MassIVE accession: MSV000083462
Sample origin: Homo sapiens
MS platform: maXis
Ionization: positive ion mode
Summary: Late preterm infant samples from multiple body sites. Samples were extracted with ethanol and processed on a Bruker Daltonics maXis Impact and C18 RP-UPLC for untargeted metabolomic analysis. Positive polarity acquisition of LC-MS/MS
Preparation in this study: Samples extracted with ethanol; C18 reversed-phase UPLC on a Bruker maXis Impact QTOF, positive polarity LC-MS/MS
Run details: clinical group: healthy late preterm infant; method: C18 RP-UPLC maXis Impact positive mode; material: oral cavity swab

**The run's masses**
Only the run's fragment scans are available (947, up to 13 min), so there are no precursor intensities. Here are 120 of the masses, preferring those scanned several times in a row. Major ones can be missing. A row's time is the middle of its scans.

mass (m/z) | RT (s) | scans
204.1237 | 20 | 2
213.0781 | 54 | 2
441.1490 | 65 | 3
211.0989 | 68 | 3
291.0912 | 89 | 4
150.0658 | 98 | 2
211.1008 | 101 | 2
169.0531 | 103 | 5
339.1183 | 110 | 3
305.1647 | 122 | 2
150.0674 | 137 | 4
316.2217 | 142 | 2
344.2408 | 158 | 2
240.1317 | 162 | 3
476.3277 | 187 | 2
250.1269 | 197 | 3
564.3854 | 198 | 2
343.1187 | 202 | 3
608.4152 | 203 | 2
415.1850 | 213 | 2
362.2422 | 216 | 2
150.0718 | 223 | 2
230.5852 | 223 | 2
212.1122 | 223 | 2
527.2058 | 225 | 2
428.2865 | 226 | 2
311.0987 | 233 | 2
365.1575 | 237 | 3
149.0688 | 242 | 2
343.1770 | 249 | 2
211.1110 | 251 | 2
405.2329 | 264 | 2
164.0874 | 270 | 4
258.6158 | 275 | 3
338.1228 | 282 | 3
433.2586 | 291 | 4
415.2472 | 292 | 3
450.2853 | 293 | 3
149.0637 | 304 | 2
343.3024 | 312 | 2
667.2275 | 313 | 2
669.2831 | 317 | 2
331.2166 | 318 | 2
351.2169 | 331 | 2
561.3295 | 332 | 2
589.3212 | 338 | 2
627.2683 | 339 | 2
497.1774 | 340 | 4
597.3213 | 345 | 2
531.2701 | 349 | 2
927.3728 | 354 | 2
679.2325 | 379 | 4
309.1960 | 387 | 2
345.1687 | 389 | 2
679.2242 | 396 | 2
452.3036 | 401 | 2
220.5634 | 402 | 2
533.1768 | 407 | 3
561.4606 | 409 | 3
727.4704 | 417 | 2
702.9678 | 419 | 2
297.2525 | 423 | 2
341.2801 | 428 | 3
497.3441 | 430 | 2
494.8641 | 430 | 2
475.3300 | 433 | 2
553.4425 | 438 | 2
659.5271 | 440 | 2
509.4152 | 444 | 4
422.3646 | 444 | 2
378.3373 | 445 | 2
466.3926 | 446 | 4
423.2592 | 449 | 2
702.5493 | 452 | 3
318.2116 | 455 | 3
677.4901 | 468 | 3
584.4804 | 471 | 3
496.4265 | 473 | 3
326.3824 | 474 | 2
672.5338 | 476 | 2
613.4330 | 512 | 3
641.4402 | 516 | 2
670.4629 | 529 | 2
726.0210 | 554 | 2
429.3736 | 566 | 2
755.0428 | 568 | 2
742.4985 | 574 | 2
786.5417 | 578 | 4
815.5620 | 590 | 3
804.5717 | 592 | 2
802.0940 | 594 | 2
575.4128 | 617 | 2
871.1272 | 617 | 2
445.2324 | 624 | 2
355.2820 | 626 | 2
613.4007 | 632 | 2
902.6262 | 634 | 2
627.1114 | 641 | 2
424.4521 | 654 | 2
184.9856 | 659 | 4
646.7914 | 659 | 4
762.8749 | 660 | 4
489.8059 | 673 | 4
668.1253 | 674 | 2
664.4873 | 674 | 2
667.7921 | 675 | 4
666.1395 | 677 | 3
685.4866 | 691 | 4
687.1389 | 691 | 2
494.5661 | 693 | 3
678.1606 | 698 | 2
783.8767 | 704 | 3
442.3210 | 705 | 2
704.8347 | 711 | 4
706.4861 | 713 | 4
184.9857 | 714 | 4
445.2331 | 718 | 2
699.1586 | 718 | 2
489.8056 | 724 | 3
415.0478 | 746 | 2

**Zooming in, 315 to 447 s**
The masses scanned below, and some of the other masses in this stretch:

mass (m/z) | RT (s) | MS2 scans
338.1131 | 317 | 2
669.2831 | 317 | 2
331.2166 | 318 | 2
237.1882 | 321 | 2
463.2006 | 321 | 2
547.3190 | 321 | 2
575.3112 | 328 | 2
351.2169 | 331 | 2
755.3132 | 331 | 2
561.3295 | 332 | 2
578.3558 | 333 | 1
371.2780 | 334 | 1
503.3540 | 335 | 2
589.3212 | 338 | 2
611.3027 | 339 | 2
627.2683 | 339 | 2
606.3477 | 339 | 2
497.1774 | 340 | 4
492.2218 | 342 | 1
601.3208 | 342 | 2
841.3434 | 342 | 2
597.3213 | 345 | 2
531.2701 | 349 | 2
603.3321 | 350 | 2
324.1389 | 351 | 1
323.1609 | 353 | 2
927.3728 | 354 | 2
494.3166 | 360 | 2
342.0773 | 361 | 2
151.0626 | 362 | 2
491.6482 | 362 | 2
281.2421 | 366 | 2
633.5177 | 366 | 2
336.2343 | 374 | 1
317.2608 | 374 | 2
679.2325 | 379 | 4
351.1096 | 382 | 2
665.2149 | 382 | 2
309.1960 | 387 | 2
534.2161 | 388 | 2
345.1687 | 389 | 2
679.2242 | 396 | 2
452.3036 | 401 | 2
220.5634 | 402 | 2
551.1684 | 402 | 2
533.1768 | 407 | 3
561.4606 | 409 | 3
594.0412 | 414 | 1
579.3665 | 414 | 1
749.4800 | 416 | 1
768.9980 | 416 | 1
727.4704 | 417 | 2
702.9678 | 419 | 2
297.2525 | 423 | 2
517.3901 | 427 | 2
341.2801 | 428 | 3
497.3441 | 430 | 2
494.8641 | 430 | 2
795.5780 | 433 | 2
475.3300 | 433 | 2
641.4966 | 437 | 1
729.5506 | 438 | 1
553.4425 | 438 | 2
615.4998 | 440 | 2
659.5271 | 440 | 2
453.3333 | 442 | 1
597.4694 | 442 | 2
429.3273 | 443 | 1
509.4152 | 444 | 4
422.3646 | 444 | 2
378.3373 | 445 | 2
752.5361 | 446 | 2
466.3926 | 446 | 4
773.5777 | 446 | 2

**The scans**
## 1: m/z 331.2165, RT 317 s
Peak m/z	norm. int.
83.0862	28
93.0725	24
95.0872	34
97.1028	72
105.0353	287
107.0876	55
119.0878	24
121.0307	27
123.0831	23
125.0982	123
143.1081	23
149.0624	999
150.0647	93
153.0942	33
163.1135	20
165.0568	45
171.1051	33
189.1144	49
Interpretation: Low-mass fragments fit 125.0982 C8H13O+, 107.0876 C8H11+, 97.1028 C7H13+.

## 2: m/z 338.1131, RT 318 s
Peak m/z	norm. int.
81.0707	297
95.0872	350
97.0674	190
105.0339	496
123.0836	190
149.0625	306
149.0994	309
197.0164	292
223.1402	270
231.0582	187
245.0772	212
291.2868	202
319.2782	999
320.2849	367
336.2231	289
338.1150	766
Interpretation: Low-mass fragments fit 95.0872 C7H11+, 81.0707 C6H9+.

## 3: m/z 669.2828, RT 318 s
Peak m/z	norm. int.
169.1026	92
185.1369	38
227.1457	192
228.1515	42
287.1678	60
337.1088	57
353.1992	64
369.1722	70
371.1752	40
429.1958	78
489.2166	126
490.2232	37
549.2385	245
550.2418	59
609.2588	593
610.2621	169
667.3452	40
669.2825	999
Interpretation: Precursor loses C2H4O2 to 609.2588, C6H12O6 to 489.2166.

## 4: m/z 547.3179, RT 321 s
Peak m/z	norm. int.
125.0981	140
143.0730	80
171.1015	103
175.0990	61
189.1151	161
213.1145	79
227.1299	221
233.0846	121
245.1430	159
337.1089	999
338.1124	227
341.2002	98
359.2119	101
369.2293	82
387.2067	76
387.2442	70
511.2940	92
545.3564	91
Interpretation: Low-mass fragments fit 125.0981 C8H13O+. Candidate ion formulas, none certain: C33H43N2O5+ 0.20.

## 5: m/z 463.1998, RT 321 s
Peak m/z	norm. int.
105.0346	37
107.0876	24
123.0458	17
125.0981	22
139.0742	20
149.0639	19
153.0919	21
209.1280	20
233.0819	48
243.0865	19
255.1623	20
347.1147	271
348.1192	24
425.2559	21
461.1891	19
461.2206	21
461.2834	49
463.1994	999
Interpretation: C22H32NaO9+; most likely C22H32O9 as [M+Na]+. No structure assigned. This scan alone may not settle the call.
Fragment ions: 463.1994 C22H32NaO9+ precursor; 347.1147 C16H20NaO7+; 255.1623 C14H23O4+; 233.0819 C13H13O4+; 153.0919 C9H13O2+; 125.0981 C8H13O+; 123.0458 C7H7O2+; 107.0876 C8H11+; 105.0346 C7H5O+

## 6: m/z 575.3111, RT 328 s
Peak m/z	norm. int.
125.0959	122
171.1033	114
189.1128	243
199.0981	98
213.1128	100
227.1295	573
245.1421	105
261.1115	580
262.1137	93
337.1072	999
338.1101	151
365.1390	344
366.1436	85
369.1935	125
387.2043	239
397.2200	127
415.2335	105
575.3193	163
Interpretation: Best ion formula, uncertain: C28H47O12+. This scan alone may not settle the call.
Fragment ions: 415.2335 C21H35O8+; 397.2200 C21H33O7+; 387.2043 C19H31O8+; 369.1935 C19H29O7+; 261.1115 C15H17O4+; 227.1295 C12H19O4+; 213.1128 C11H17O4+; 199.0981 C10H15O4+; 189.1128 C9H17O4+; 171.1033 C9H15O3+; 125.0959 C8H13O+

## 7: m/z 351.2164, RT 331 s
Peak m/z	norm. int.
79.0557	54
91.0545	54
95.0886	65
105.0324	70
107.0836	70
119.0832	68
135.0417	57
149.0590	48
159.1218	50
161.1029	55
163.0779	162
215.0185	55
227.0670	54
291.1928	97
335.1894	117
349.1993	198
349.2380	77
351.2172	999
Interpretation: Best ion formula, uncertain: C20H31O5+.

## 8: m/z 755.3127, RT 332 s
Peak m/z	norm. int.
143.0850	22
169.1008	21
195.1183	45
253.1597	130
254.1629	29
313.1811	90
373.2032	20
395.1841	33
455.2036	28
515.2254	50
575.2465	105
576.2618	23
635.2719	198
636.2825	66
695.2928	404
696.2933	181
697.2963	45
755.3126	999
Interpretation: Best ion formula, uncertain: C34H52NaO17+.
Fragment ions: 755.3126 C34H52NaO17+ precursor; 575.2465 C28H40NaO11+; 515.2254 C26H36NaO9+; 455.2036 C24H32NaO7+; 195.1183 C15H15+

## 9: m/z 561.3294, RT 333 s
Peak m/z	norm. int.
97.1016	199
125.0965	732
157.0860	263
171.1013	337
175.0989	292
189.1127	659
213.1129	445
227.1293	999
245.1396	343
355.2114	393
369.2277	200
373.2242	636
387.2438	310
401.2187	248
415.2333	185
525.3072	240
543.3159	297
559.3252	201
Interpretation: Best ion formula, uncertain: C28H49O11+.
Fragment ions: 543.3159 C28H47O10+ loss of H2O; 525.3072 C28H45O9+ loss of 2 H2O; 415.2333 C21H35O8+; 401.2187 C20H33O8+; 373.2242 C19H33O7+; 369.2277 C20H33O6+; 355.2114 C19H31O6+; 245.1396 C12H21O5+; 227.1293 C12H19O4+; 213.1129 C11H17O4+; 189.1127 C9H17O4+; 175.0989 C8H15O4+; 171.1013 C9H15O3+; 157.0860 C8H13O3+; 125.0965 C8H13O+; 97.1016 C7H13+

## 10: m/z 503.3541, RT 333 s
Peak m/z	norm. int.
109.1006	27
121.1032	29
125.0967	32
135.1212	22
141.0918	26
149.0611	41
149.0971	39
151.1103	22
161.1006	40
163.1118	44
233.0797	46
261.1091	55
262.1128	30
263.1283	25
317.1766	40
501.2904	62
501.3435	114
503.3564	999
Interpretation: Low-mass fragments fit 121.1032 C9H13+.

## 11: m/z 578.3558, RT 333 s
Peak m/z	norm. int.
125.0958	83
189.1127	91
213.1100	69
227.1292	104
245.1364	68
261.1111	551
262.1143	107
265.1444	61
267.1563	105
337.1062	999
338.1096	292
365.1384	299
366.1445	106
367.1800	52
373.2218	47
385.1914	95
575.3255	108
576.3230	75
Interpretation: Best ion formula, uncertain: C28H52NO11+. Some main peaks are unassigned, so the spectrum may be mixed.

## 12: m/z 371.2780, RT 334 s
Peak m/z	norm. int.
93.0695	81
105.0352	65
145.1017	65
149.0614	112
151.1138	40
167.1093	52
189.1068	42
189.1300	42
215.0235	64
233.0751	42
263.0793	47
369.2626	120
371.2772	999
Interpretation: Best ion formula, uncertain: C21H39O5+. This scan alone may not settle the call.
Fragment ions: 371.2772 C21H39O5+ precursor; 189.1300 C13H17O+; 151.1138 C10H15O+; 149.0614 C9H9O2+; 145.1017 C11H13+; 105.0352 C7H5O+; 93.0695 C7H9+

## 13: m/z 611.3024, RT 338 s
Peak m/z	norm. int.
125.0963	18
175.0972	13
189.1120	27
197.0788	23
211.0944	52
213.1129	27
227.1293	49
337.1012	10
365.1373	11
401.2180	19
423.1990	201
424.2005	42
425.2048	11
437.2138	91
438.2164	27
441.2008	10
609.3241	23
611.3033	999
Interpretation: Best ion formula, uncertain: C29H48NaO12+.
Fragment ions: 611.3033 C29H48NaO12+ precursor; 441.2008 C18H33O12+; 227.1293 C12H19O4+; 213.1129 C11H17O4+; 197.0788 C8H14NaO4+; 189.1120 C9H17O4+; 175.0972 C8H15O4+; 125.0963 C8H13O+

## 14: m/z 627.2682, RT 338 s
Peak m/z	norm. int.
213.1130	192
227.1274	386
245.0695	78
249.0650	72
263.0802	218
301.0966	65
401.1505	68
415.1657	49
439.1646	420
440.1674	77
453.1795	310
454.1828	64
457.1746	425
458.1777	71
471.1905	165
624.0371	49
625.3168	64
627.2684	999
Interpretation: Best ion formula, uncertain: C36H39N2O8+. This ion alone may not settle the call.
Fragment ions: 627.2684 C36H39N2O8+ precursor; 471.1905 C28H27N2O5+; 457.1746 C27H25N2O5+; 453.1795 C28H25N2O4+; 439.1646 C27H23N2O4+; 301.0966 C19H13N2O2+; 263.0802 C16H11N2O2+; 249.0650 C15H9N2O2+; 245.0695 C16H9N2O+; 227.1274 C12H19O4+; 213.1130 C11H17O4+

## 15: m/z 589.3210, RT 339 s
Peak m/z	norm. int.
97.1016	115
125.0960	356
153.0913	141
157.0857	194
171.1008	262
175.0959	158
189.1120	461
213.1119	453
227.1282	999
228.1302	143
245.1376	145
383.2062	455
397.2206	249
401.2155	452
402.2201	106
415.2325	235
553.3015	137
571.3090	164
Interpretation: Best ion formula, uncertain: C29H49O12+.
Fragment ions: 571.3090 C29H47O11+ loss of H2O; 553.3015 C29H45O10+ loss of 2 H2O; 415.2325 C21H35O8+; 401.2155 C20H33O8+; 397.2206 C21H33O7+; 383.2062 C20H31O7+; 245.1376 C12H21O5+; 227.1282 C12H19O4+; 213.1119 C11H17O4+; 189.1120 C9H17O4+; 175.0959 C8H15O4+; 171.1008 C9H15O3+; 157.0857 C8H13O3+; 153.0913 C9H13O2+; 125.0960 C8H13O+; 97.1016 C7H13+

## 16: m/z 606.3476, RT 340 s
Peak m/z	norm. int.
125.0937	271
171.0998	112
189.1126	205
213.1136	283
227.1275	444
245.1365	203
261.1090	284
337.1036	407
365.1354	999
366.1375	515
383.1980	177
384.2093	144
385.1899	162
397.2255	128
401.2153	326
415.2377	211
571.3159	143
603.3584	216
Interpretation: Composition C29H52NO12+; not identified further. Class: Glycerolipids. This scan alone may not settle the call.
Fragment ions: 571.3159 C29H47O11+ loss of H2O + NH3; 415.2377 C21H35O8+; 401.2153 C20H33O8+; 397.2255 C21H33O7+; 385.1899 C19H29O8+; 366.1375 C14H24NO10+; 245.1365 C12H21O5+; 227.1275 C12H19O4+; 213.1136 C11H17O4+; 189.1126 C9H17O4+

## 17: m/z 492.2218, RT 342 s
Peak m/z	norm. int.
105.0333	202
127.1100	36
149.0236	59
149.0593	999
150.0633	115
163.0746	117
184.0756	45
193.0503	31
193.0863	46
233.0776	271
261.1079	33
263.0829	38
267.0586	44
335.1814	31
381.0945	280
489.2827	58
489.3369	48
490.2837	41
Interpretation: C25H34NO9+; most likely C25H30O9 as [M+NH4]+. No structure assigned. Class: Benzene and substituted derivatives. This ion alone may not settle the call.
Fragment ions: 193.0863 C11H13O3+; 184.0756 C12H10NO+; 163.0746 C10H11O2+; 149.0593 C9H9O2+; 149.0236 C8H5O3+; 105.0333 C7H5O+

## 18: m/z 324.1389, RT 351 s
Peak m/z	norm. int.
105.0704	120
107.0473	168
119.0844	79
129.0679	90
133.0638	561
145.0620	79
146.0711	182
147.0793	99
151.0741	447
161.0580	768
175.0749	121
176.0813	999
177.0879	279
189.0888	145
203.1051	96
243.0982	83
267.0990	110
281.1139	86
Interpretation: Candidate ion formulas, none certain: C15H22N3O3S+ 0.10.

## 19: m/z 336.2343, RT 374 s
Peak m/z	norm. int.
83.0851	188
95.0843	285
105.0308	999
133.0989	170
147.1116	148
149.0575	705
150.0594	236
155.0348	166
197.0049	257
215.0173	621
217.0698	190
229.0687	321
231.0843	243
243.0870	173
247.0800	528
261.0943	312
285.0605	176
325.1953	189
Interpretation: Low-mass fragments fit 147.1116 C6H15N2O2+, 83.0851 C6H11+.

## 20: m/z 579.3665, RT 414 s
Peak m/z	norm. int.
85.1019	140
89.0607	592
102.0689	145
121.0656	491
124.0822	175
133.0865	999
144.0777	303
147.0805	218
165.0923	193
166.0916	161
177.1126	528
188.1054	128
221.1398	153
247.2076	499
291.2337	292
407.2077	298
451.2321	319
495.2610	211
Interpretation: Low-mass fragments fit 89.0607 C4H9O2+, 85.1019 C6H13+.

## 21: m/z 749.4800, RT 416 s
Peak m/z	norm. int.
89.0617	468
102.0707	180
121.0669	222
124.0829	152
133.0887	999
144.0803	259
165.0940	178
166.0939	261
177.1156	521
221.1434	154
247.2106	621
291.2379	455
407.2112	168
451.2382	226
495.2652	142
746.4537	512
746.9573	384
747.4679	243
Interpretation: Low-mass fragments fit 89.0617 C4H9O2+.

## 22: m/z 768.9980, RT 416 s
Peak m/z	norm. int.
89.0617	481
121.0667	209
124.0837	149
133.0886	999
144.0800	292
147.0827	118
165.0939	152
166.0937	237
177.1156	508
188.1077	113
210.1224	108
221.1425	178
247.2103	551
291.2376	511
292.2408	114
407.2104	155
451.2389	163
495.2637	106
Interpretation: Low-mass fragments fit 89.0617 C4H9O2+.

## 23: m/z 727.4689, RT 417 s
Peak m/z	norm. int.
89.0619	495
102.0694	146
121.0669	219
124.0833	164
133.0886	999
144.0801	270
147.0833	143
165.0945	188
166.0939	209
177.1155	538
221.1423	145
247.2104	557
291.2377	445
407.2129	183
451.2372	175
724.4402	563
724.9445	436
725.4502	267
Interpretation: Not annotated.

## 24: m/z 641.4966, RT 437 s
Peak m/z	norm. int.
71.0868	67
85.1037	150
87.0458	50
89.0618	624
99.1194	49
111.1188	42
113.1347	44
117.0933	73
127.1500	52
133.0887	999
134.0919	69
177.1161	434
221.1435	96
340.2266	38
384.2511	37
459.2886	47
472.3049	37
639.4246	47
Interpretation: Low-mass fragments fit 127.1500 C9H19+, 71.0868 C5H11+.

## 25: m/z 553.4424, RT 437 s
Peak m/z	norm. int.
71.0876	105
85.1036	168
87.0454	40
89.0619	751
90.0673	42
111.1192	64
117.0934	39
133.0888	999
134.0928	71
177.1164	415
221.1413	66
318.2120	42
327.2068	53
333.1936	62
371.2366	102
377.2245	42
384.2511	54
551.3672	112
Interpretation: Best ion formula, uncertain: C28H61N2O8+. This ion alone may not settle the call.
Fragment ions: 371.2366 C15H35N2O8+; 87.0454 C4H7O2+

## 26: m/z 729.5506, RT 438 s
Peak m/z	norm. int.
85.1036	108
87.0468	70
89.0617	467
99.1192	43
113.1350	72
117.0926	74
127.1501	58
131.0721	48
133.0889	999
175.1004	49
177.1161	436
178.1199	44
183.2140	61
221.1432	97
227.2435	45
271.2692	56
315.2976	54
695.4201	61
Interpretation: Low-mass fragments fit 127.1501 C9H19+, 89.0617 C4H9O2+.

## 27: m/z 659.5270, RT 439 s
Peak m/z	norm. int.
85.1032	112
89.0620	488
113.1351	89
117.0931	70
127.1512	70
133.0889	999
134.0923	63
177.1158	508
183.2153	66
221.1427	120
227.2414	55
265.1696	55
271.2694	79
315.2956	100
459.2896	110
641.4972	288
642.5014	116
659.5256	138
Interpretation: Best ion formula, uncertain: C39H72NaO6+. The call may need more than this one scan. Some main peaks are unassigned, so the spectrum may be mixed.

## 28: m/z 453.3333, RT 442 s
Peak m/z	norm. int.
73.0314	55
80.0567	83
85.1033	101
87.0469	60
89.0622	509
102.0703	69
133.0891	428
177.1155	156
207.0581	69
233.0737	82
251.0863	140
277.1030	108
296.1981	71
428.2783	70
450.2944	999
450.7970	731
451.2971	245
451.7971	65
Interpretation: Best ion formula, uncertain: C30H45O3+. The call may need more than this one scan. Some main peaks are unassigned, so the spectrum may be mixed.

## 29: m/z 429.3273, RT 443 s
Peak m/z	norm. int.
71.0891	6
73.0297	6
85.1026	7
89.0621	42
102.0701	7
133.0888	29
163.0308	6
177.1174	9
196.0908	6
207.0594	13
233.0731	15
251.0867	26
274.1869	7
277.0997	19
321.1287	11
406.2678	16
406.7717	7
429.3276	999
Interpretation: Low-mass fragments fit 85.1026 C6H13+, 73.0297 C3H5O2+.

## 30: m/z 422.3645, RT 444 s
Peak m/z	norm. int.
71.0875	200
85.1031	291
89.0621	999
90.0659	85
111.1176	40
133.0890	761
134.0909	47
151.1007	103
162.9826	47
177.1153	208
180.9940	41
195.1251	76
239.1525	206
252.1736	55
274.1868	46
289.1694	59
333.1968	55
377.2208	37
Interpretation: Low-mass fragments fit 85.1031 C6H13+, 71.0875 C5H11+.

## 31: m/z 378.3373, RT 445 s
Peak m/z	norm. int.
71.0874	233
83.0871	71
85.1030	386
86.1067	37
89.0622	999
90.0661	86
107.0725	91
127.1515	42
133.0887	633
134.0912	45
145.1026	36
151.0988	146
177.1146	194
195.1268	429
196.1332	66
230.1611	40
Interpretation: Low-mass fragments fit 85.1030 C6H13+, 83.0871 C6H11+, 71.0874 C5H11+.

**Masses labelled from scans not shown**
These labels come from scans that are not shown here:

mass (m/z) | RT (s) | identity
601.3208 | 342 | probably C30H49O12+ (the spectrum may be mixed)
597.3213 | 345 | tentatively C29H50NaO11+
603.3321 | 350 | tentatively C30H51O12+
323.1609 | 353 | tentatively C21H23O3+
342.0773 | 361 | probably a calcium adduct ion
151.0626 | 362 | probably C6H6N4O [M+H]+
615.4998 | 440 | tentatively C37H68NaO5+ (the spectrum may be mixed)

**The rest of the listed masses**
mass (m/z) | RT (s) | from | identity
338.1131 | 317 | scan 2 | unknown
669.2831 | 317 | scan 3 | unknown
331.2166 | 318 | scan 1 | unknown
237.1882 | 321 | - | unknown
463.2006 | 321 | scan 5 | probably C22H32O9 [M+Na]+
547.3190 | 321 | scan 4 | unknown
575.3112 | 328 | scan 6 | tentatively C28H47O12+
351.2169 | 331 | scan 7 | tentatively C20H31O5+
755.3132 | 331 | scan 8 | tentatively C34H52NaO17+
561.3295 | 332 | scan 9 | tentatively C28H49O11+
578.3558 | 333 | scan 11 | tentatively C28H52NO11+ (the spectrum may be mixed)
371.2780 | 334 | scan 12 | tentatively C21H39O5+
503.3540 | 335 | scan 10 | unknown
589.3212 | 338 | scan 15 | tentatively C29H49O12+
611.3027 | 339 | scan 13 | tentatively C29H48NaO12+
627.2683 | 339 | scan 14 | tentatively C36H39N2O8+
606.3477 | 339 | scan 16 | probably C29H52NO12+
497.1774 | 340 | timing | probably [M+Na]+ of the molecule that gives 492.2218 (C25H30O9)
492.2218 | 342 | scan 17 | probably C25H30O9 [M+NH4]+
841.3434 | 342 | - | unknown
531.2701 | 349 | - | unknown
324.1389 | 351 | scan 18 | unknown
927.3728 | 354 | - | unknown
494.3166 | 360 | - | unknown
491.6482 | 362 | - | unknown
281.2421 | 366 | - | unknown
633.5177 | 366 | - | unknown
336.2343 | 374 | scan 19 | unknown
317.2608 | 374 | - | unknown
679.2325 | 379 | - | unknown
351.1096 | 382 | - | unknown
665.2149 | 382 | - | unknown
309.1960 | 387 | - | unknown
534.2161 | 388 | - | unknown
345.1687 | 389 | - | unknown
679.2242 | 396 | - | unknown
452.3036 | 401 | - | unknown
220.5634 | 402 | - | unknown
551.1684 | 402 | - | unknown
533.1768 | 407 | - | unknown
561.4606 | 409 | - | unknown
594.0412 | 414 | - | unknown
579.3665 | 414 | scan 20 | unknown
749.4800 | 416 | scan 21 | unknown
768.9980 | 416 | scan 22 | unknown
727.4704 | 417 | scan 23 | unknown
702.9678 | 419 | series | probably a PEG-type polymer or detergent, one of a series 44.026 Da apart in neutral mass
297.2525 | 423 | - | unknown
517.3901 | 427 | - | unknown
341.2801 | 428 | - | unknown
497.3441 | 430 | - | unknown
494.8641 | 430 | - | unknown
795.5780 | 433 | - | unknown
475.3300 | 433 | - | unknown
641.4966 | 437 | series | probably a PEG-type polymer or detergent, one of a series 44.026 Da apart in neutral mass
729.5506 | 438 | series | probably a PEG-type polymer or detergent, one of a series 44.026 Da apart in neutral mass
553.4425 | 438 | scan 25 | tentatively C28H61N2O8+
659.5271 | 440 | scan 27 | tentatively C39H72NaO6+ (the spectrum may be mixed)
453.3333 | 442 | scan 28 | tentatively C30H45O3+ (the spectrum may be mixed)
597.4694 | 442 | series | probably a PEG-type polymer or detergent, one of a series 44.026 Da apart in neutral mass
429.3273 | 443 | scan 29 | unknown
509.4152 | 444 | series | probably a PEG-type polymer or detergent, one of a series 44.026 Da apart in neutral mass
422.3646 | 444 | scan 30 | unknown
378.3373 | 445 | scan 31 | unknown
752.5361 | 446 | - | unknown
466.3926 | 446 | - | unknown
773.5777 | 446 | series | probably a PEG-type polymer or detergent, one of a series 44.026 Da apart in neutral mass

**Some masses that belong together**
- At 342 s, 2 masses probably come from one molecule, C25H30O9: 492.2218 [M+NH4]+ and 497.1774 [M+Na]+.